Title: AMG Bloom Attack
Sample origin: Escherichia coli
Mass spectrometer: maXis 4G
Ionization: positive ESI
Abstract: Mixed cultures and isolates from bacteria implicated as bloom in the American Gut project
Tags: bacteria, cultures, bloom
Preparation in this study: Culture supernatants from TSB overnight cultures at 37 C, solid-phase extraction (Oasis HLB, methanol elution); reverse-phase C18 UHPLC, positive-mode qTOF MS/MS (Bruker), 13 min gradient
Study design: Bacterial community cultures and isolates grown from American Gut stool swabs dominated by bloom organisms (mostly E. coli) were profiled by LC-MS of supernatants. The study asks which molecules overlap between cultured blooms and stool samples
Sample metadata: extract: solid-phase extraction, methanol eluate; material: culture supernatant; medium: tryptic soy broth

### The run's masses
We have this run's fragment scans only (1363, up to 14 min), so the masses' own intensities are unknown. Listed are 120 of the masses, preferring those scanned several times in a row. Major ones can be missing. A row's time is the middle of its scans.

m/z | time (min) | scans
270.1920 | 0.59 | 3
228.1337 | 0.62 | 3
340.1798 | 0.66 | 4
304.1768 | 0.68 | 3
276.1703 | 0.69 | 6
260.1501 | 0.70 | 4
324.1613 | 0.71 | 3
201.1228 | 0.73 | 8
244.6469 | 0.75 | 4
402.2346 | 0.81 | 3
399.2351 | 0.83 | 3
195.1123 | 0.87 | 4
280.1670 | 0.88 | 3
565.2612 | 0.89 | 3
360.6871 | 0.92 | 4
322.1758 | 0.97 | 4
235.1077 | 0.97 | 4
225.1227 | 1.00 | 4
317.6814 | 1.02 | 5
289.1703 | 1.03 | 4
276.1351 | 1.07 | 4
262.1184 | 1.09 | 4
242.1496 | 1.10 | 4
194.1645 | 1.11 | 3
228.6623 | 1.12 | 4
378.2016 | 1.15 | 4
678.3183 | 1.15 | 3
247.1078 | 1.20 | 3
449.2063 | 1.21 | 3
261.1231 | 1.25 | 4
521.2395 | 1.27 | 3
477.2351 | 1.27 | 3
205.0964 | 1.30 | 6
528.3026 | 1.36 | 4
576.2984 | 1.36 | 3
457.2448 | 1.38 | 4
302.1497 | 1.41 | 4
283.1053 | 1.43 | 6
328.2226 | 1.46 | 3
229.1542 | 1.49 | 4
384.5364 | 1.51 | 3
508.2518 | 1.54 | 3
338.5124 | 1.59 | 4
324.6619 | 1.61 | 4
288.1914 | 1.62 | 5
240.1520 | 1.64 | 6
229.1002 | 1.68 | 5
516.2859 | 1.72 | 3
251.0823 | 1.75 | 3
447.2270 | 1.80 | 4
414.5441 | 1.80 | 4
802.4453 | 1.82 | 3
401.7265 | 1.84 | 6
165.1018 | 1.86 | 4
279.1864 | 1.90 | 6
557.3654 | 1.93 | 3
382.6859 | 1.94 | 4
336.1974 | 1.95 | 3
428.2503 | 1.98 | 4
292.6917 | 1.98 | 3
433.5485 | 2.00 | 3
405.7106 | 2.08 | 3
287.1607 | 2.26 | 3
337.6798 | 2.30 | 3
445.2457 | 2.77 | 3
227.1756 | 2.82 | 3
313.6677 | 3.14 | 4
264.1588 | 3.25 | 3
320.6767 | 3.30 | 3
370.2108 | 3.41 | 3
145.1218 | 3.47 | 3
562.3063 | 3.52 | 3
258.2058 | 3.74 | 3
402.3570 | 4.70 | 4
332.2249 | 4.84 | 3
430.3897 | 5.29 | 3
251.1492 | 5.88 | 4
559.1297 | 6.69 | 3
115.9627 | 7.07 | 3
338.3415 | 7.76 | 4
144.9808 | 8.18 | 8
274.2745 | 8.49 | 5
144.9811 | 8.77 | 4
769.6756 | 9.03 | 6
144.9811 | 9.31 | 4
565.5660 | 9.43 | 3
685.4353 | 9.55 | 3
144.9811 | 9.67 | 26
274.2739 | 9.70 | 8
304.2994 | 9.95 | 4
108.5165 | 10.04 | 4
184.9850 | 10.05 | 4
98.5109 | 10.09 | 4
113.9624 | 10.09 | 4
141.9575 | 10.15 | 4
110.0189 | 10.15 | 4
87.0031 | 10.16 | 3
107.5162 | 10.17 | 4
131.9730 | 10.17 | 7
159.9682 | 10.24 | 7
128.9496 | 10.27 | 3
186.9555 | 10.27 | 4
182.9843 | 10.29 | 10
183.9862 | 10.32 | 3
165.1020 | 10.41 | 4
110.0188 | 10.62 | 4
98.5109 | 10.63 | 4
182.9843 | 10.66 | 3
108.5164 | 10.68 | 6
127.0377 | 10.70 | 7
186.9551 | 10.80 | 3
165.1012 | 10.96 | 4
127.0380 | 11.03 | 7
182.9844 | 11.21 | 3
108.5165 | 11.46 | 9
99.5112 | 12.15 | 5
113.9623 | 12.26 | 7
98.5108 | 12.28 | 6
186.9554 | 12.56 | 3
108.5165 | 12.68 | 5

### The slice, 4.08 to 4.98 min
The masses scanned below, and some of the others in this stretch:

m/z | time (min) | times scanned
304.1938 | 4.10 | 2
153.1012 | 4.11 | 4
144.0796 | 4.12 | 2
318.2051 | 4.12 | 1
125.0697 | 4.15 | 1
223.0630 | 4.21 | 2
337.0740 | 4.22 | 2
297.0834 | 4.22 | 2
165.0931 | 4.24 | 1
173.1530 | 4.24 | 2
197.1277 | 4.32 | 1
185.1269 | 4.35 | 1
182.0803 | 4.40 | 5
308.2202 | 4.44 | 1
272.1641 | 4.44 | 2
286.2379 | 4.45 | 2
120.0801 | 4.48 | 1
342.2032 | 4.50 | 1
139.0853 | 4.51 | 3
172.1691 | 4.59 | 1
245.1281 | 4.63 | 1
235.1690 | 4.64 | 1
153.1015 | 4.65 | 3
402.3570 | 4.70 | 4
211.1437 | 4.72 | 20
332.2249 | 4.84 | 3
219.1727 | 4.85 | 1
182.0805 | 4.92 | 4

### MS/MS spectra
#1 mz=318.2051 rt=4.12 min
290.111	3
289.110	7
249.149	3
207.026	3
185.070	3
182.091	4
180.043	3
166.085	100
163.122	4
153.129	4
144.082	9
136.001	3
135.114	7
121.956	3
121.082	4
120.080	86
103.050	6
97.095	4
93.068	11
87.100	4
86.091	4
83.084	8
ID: Composition C19H28NO3+; not identified further. Confidence 0.98. Class: Carboxylic acids and derivatives. This scan alone may not settle the call.
Peak assignments: 83.084 C6H11+; 120.080 C8H10N+; 144.082 C10H10N+; 166.085 C9H12NO2+

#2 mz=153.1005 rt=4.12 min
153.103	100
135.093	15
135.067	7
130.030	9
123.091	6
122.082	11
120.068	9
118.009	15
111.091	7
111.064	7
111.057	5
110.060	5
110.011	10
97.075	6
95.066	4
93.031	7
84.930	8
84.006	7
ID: Composition C8H13N2O+; not identified further. This scan alone may not settle the call.

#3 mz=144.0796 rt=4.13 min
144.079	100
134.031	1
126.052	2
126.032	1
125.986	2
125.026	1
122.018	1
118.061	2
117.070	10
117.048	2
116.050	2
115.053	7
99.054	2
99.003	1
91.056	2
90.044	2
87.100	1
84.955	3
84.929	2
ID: Composition C10H10N+; not identified further. This scan alone may not settle the call.

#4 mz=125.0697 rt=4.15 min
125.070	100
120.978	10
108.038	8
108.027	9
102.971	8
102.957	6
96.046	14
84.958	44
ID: Best ion formula, uncertain: C6H9N2O+. This scan alone may not settle the call.

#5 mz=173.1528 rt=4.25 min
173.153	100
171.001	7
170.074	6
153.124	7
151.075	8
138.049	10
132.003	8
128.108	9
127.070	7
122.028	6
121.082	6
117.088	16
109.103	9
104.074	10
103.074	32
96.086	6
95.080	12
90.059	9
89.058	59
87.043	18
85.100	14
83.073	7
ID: Ion C10H21O2+, likely [M+H]+ of C10H20O2; structure open. Confidence 0.87.
Chance of each structure for C10H20O2 [M+H]+: 0.32 Methyl nonanoate, CCCCCCCCC(=O)OC; 0.15 Capric acid, CCCCCCCCCC(=O)O; 0.07 Hexyl butyrate, CCCCCCOC(=O)CCC; 0.46 not listed
Peak assignments: 85.100 C6H13+ (C4H8O2 lost); 87.043 C4H7O2+ (C6H14 lost); 103.074 C5H11O2+ (C5H10 lost); 109.103 C8H13+; 173.153 C10H21O2+ (precursor)

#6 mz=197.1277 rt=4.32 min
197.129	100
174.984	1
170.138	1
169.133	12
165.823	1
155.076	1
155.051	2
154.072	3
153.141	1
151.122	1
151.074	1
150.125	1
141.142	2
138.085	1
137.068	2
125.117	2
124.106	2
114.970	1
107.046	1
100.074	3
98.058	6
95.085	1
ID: Best ion formula, uncertain: C10H17N2O2+. Confidence 0.61.
Peak assignments: 95.085 C7H11+; 98.058 C5H8NO+ (C5H9NO lost); 100.074 C5H10NO+ (C5H7NO lost); 151.074 C9H11O2+ (CH6N2 lost); 151.122 C9H15N2+ (CH2O2 lost); 169.133 C9H17N2O+ (CO lost); 197.129 C10H17N2O2+ (precursor)

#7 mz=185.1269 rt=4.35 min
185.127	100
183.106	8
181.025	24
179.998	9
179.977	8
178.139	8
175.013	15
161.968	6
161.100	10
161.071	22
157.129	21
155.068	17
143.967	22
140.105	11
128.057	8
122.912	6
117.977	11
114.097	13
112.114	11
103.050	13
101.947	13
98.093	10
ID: Best ion formula, uncertain: C9H17N2O2+. This scan alone may not settle the call.

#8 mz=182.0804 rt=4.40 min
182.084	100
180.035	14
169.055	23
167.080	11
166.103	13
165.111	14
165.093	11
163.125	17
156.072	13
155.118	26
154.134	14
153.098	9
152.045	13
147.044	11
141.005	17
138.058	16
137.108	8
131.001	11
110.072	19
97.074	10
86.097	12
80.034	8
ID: Fragments with one fitting formula: 86.097 C5H12N+. Often a marker: 86.097 (leucine or isoleucine immonium); isomers are possible. No confident formula. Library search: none.

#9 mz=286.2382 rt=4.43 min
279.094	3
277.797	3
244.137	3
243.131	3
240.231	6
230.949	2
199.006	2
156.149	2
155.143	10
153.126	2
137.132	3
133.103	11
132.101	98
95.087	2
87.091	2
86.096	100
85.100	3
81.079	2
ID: [M+H]+ of C16H31NO3; a weak lead is 2-(decanoylamino)hexanoic acid, CCCCCCCCCC(=O)NC(CCCC)C(=O)O or something close to it. Confidence 0.51. Class: Carboxylic acids and derivatives.
Peak assignments: 86.096 C5H12N+; 132.101 C6H14NO2+; 155.143 C10H19O+; 240.231 C15H30NO+ (CH2O2 lost)

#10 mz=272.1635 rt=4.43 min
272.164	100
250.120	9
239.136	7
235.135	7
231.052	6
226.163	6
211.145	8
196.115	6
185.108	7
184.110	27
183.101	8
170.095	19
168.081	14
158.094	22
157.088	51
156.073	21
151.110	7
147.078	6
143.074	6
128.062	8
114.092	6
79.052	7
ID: Best ion formula, uncertain: C17H22NO2+.

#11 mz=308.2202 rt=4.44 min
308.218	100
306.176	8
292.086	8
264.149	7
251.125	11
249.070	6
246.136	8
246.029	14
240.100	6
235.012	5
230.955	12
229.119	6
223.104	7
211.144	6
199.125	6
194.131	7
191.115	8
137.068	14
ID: Comes out with scan 9, and together they fit one molecule, C16H31NO3, as [M+H]+ there and [M+Na]+ here. The ion is then C16H31NNaO3+.

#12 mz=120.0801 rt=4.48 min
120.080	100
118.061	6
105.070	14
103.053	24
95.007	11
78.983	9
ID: Composition C8H10N+; not identified further.

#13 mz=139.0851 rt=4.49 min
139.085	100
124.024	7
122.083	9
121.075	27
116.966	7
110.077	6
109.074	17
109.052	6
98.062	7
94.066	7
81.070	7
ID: Losses from the precursor: H2O to 121.075, CH2O to 109.074. No confident formula. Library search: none.

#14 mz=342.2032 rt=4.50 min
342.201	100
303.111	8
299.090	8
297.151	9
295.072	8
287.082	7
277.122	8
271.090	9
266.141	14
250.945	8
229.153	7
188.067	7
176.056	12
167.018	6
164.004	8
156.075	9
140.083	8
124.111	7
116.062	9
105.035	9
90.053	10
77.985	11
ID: Composition C19H29NNaO3+; not identified further. Another ion of the same compound would help confirm this.

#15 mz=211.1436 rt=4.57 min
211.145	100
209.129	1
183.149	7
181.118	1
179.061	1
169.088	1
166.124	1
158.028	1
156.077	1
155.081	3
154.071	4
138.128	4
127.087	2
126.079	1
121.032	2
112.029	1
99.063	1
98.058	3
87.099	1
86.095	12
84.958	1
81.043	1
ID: [M+H]+ of C11H18N2O2; a weak lead is Cyclo(proline-leucine), CC(C)CC1NC(=O)C2CCCN2C1=O or something close to it. Confidence 0.57. Class: Carboxylic acids and derivatives.
Peak assignments: 81.043 C4H5N2+; 86.095 C5H12N+; 98.058 C5H8NO+; 127.087 C6H11N2O+ (C5H8O lost); 138.128 C9H16N+ (C2H3NO2 lost); 155.081 C7H11N2O2+ (C4H8 lost); 166.124 C10H16NO+ (CH3NO lost); 183.149 C10H19N2O+ (CO lost); 211.145 C11H19N2O2+ (precursor)

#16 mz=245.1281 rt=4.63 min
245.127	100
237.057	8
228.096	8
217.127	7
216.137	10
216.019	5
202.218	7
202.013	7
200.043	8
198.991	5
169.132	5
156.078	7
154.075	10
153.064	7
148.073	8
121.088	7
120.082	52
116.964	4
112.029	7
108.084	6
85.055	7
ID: [M+H]+ of C14H16N2O2; a weak lead is cyclo(L-Phe-D-Pro), O=C1NC(Cc2ccccc2)C(=O)N2CCCC12 or something close to it.

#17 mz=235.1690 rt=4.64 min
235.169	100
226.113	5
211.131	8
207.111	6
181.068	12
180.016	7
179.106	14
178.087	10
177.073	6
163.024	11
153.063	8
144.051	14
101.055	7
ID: Best ion formula, uncertain: C15H23O2+. This scan alone may not settle the call.

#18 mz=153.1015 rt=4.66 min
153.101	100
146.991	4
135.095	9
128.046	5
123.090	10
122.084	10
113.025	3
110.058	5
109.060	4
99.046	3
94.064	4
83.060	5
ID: Ion C8H13N2O+, likely [M+H]+ of C8H12N2O; structure open.

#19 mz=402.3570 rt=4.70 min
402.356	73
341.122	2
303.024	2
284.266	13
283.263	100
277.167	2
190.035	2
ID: [M]+ of C23H48NO4; a weak lead is 2-hexadecanoyloxyethyl-bis(2-hydroxyethyl)-methylazanium, CCCCCCCCCCCCCCCC(=O)OCC[N+](C)(CCO)CCO or something close to it. This scan alone may not settle the call. Confidence 0.64.
Peak assignments: 283.263 C18H35O2+; 402.356 C23H48NO4+ (precursor)

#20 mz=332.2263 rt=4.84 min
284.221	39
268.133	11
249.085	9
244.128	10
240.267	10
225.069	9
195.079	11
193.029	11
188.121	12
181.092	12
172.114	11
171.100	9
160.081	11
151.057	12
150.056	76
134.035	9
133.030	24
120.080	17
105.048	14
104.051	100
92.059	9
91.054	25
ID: [M+H]+ of C17H33NO3S; probably Met-C12:0, CCCCCCCCCCCC(=O)NC(CCSC)C(=O)O or a near isomer. Confidence 0.75. Class: Carboxylic acids and derivatives.
Chance of each structure for C17H33NO3S [M+H]+: 0.43 Met-C12:0, CCCCCCCCCCCC(=O)NC(CCSC)C(=O)O; 0.57 not listed
Peak assignments: 91.054 C7H7+; 104.051 C4H10NS+; 120.080 C8H10N+; 133.030 C5H9O2S+; 171.100 C9H15O3+; 172.114 C9H18NS+; 240.267 C16H34N+ (CO3S lost); 284.221 C16H30NO3+ (CH4S lost)

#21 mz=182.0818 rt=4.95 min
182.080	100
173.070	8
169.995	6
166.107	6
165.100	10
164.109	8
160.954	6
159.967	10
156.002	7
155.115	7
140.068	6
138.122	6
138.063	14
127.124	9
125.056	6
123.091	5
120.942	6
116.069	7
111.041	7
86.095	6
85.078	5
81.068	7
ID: Best ion formula, uncertain: C9H12NO3+. This scan alone may not settle the call.

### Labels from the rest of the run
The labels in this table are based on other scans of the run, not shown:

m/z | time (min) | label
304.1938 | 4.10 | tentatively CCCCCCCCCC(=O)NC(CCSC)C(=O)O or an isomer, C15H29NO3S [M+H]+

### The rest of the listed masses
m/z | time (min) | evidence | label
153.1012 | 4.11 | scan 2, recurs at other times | probably C8H13N2O+ (perhaps background, or a peak's tail)
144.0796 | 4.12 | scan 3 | probably C10H10N+
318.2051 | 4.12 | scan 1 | probably C19H28NO3+
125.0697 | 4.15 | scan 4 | tentatively C6H9N2O+
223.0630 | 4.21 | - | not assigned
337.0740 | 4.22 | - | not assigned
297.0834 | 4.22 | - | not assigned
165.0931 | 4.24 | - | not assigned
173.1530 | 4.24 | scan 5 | probably C10H20O2 [M+H]+
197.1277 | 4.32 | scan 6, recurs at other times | tentatively C10H17N2O2+ (perhaps background, or a peak's tail)
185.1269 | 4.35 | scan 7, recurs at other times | tentatively C9H17N2O2+ (perhaps background, or a peak's tail)
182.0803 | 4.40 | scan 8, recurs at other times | not assigned (perhaps background, or a peak's tail)
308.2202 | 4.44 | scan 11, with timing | probably [M+Na]+ of the molecule that gives 286.2379 (tentatively 2-(decanoylamino)hexanoic acid or an isomer)
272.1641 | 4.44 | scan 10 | tentatively C17H22NO2+
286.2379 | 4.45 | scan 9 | tentatively 2-(decanoylamino)hexanoic acid or an isomer, C16H31NO3 [M+H]+
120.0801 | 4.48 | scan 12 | probably C8H10N+
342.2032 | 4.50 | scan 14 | probably C19H29NNaO3+
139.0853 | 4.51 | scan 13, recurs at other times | not assigned (perhaps background, or a peak's tail)
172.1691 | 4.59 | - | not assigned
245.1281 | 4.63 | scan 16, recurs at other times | tentatively cyclo(L-Phe-D-Pro) or an isomer, C14H16N2O2 [M+H]+ (perhaps background, or a peak's tail)
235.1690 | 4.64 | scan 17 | tentatively C15H23O2+
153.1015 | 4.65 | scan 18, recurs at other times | probably C8H12N2O [M+H]+ (perhaps background, or a peak's tail)
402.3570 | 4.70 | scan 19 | tentatively 2-hexadecanoyloxyethyl-bis(2-hydroxyethyl)-methylazanium or an isomer, C23H48NO4 [M]+, usually a lab contaminant
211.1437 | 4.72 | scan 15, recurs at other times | tentatively Cyclo(proline-leucine) or an isomer, C11H18N2O2 [M+H]+ (perhaps background, or a peak's tail)
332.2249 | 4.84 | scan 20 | likely Met-C12:0 or an isomer, C17H33NO3S [M+H]+
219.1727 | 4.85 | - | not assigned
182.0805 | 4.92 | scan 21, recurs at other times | tentatively C9H12NO3+ (perhaps background, or a peak's tail)

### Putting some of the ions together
- At 4.45 min, 2 masses probably come from one molecule, tentatively 2-(decanoylamino)hexanoic acid or an isomer (C16H31NO3): 286.2379 [M+H]+ and 308.2202 [M+Na]+.